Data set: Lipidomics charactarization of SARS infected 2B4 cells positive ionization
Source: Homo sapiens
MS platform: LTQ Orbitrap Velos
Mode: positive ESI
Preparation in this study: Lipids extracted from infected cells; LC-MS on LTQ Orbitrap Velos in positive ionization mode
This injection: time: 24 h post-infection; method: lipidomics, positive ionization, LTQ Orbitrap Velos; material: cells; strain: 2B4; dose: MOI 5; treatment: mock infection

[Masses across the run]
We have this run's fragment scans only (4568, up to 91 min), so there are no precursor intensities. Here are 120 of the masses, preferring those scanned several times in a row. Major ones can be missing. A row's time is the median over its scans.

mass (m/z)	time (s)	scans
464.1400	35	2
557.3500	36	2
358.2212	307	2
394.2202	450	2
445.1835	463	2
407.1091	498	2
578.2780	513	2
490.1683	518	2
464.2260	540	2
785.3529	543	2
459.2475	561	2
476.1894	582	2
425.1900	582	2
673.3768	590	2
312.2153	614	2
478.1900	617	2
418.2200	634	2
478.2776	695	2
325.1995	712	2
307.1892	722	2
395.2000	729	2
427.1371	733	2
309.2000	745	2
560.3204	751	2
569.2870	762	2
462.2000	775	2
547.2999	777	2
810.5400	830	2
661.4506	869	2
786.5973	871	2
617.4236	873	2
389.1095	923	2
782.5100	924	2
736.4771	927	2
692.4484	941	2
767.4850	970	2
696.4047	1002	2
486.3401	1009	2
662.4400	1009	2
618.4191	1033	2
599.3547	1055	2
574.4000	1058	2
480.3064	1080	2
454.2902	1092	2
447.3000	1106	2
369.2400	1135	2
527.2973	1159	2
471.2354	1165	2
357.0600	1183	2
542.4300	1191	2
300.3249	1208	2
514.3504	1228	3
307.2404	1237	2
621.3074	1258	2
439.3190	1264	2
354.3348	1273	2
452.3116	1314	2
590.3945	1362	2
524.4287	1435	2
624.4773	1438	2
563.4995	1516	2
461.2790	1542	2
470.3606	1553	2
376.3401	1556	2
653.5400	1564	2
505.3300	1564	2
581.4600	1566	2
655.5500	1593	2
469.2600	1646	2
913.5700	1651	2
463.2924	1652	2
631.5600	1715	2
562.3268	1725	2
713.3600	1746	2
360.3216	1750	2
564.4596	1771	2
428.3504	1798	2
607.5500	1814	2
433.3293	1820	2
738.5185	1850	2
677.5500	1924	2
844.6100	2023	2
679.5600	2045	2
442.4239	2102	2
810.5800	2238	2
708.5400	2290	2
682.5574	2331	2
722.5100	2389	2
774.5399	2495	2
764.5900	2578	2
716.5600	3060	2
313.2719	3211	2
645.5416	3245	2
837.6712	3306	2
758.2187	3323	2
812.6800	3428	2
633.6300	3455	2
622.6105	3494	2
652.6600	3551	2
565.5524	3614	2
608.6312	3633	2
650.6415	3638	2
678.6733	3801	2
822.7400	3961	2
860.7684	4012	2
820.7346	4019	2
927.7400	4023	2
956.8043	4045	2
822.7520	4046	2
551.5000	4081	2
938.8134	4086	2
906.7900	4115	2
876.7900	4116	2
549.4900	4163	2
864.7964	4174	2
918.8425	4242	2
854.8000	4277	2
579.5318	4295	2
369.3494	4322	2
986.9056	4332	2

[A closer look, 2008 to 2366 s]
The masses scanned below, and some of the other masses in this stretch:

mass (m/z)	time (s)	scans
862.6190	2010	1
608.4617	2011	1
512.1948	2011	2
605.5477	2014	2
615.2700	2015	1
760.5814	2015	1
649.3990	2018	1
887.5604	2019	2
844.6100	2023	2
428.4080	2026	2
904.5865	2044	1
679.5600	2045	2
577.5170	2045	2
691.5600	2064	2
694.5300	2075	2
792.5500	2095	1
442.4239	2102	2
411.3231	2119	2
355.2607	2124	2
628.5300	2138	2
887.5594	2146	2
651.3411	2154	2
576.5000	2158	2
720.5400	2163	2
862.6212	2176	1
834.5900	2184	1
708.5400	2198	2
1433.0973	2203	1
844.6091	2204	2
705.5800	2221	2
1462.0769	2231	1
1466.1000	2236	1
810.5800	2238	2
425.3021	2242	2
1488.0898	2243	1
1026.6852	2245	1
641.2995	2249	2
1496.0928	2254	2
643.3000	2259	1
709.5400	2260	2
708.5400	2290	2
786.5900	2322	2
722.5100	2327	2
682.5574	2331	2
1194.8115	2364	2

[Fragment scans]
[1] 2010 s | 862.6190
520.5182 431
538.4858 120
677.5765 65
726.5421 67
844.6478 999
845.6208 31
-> Best ion formula, uncertain: C46H88NO13+. A better scan would help confirm this. Much of the strong signal is not assigned to this ion.

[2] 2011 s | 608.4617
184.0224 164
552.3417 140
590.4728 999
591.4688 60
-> Best ion formula, uncertain: C32H67NO7P+. A better scan would help confirm this. Much of the strong signal is not assigned to this ion.

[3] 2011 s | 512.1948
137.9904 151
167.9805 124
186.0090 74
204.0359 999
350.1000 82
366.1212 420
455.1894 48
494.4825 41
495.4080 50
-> The ion is C20H34NO14+. A better scan would help confirm this.

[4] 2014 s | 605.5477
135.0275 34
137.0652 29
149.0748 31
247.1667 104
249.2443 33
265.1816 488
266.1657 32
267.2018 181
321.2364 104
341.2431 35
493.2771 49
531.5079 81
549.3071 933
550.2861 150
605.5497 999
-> The ion is C39H73O4+. A better scan would help confirm this.

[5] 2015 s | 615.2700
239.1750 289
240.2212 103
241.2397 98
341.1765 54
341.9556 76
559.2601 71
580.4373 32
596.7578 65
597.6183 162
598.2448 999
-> Neutral losses: NH3 to 598.2448. Ranked ion formulas (unconfirmed): C23H43N4O15+, score 0.44; C32H43N2O8S+, score 0.20; C35H40ClN4O4+, score 0.12.

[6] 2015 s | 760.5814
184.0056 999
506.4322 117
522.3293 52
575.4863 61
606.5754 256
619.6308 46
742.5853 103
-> Best ion formula, uncertain: C42H83NO8P+. A better scan would help confirm this.
Annotated peaks: 506.4322 C28H61NO4P+

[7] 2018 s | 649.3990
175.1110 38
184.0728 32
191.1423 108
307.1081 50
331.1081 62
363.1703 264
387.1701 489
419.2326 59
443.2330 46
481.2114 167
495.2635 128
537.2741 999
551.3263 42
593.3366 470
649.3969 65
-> Neutral losses: C4H8 to 593.3366. Ranked ion formulas (unconfirmed): C40H58O5P+, score 0.44.

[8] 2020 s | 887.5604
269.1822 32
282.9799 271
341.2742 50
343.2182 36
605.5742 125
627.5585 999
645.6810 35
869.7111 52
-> A weak lead: PI 38:4, C47H83O13P, [M+H]+. A better scan would help confirm this.

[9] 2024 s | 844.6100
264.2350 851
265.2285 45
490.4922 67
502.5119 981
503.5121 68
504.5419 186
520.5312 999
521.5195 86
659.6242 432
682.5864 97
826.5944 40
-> The ion is C46H86NO12+. A better scan would help confirm this.

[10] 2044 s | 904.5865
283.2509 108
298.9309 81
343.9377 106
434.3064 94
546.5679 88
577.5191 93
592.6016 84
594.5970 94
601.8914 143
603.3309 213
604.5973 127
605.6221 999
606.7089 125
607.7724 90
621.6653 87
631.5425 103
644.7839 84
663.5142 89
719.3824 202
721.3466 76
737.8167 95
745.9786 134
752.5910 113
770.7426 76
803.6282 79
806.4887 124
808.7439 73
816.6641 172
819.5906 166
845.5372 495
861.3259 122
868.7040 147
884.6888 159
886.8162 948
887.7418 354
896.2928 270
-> Best ion formula, uncertain: C47H87NO13P+.

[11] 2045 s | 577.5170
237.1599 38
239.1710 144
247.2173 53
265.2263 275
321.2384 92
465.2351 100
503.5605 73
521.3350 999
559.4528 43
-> The ion is C37H69O4+. A better scan would help confirm this. Much of the strong signal is not assigned to this ion.

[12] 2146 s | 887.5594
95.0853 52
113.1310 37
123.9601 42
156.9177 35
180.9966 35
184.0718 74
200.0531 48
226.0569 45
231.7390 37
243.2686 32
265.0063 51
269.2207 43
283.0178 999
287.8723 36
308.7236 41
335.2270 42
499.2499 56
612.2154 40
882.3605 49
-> Best ion formula, uncertain: C47H84O13P+. A better scan would help confirm this.

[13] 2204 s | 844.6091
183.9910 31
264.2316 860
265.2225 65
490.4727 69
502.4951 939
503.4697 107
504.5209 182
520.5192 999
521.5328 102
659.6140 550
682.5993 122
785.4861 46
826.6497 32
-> Probably Hex2Cer 34:1;O2, C46H87NO13, as [M+H-H2O]+. A better scan would help confirm this.
Annotated peaks: 264.2316 C17H30NO+ | 502.4951 C34H64NO+ | 503.4697 C33H61NO2+• | 659.6140 C40H83O6+

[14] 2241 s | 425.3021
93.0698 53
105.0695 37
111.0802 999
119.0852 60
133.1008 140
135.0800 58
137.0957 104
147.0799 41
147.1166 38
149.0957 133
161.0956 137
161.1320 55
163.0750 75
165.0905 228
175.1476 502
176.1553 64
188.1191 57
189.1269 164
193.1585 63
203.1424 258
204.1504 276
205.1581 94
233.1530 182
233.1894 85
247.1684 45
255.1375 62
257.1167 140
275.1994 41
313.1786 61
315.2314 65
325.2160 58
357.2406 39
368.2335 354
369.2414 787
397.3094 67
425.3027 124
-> Neutral losses: C4H8 to 369.2414. Ranked ion formulas (unconfirmed): C28H41O3+, score 0.71. Under C28H41O3+: fragments: 397.3094 C27H41O2+, 369.2414 C24H33O3+, 325.2160 C22H29O2+, 315.2314 C21H31O2+, 313.1786 C20H25O3+, 275.1994 C18H27O2+, 257.1167 C16H17O3+, 255.1375 C17H19O2+, 247.1684 C16H23O2+, 233.1894 C16H25O+, 233.1530 C15H21O2+, 205.1581 C14H21O+, 203.1424 C14H19O+, 193.1585 C13H21O+, 189.1269 C13H17O+, 175.1476 C13H19+, 165.0905 C10H13O2+, 163.0750 C10H11O2+, 161.1320 C12H17+, 161.0956 C11H13O+, 149.0957 C10H13O+, 147.0799 C10H11O+, 137.0957 C9H13O+, 135.0800 C9H11O+, 133.1008 C10H13+, 119.0852 C9H11+, 111.0802 C7H11O+, 93.0698 C7H9+.

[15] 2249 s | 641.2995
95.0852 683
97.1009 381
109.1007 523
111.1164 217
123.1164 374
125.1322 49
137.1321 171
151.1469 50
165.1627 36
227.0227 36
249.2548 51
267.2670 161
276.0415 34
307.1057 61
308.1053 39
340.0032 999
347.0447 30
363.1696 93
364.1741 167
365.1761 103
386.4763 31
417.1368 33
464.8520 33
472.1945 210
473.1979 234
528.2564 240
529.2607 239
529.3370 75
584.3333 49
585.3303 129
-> Low-mass fragments fit 151.1469 C11H19+, 137.1321 C10H17+, 123.1164 C9H15+, 111.1164 C8H15+, 109.1007 C8H13+, 97.1009 C7H13+, 95.0852 C7H11+.

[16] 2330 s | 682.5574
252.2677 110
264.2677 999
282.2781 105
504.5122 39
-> Probably HexCer 34:1;O2, C40H77NO8, as [M+H-H2O]+.
Annotated peaks: 252.2677 C17H34N+ | 264.2677 C18H34N+ | 282.2781 C18H36NO+

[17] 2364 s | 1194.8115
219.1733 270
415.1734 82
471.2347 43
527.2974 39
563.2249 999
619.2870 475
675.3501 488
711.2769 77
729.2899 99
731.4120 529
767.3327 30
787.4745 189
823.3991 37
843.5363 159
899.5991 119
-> Best ion formula, uncertain: C73H112NO12+.
Annotated peaks: 219.1733 C15H23O+ | 415.1734 C23H27O7+ | 471.2347 C27H35O7+ | 675.3501 C40H51O9+ | 729.2899 C41H45O12+ | 731.4120 C44H59O9+ | 787.4745 C48H67O9+ | 843.5363 C52H75O9+ | 899.5991 C56H83O9+

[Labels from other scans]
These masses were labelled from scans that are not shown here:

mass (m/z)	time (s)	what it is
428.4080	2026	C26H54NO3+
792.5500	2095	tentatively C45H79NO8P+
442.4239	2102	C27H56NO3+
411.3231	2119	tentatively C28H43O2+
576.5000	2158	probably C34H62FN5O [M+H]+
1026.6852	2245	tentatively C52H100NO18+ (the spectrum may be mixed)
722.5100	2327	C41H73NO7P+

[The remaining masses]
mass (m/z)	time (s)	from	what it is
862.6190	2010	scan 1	tentatively C46H88NO13+ (the spectrum may be mixed)
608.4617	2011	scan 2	tentatively C32H67NO7P+ (the spectrum may be mixed)
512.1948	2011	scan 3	probably C20H34NO14+
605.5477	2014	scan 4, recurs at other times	probably C39H73O4+ (perhaps background, or a peak's tail)
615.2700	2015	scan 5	not assigned
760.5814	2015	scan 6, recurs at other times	tentatively C42H83NO8P+ (perhaps background, or a peak's tail)
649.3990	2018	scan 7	not assigned
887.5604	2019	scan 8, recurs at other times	tentatively PI 38:4, C47H83O13P [M+H]+ (perhaps background, or a peak's tail)
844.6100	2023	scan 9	probably C46H86NO12+
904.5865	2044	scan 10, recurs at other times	tentatively C47H87NO13P+ (perhaps background, or a peak's tail)
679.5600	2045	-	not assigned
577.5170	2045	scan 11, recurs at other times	probably C37H69O4+ (the spectrum may be mixed) (perhaps background, or a peak's tail)
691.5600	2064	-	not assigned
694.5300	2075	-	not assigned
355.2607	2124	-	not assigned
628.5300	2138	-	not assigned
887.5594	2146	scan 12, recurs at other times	tentatively C47H84O13P+ (perhaps background, or a peak's tail)
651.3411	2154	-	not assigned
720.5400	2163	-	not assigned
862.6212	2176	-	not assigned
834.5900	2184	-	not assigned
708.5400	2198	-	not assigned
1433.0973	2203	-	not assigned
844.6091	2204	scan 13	likely Hex2Cer 34:1;O2, C46H87NO13 [M+H-H2O]+
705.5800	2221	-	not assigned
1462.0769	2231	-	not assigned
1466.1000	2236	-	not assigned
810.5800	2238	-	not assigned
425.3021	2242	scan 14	not assigned
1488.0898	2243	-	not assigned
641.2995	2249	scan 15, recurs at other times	not assigned (perhaps background, or a peak's tail)
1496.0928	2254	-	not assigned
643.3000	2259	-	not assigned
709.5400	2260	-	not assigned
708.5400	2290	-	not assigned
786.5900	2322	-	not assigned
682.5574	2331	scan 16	likely HexCer 34:1;O2, C40H77NO8 [M+H-H2O]+
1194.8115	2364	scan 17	tentatively C73H112NO12+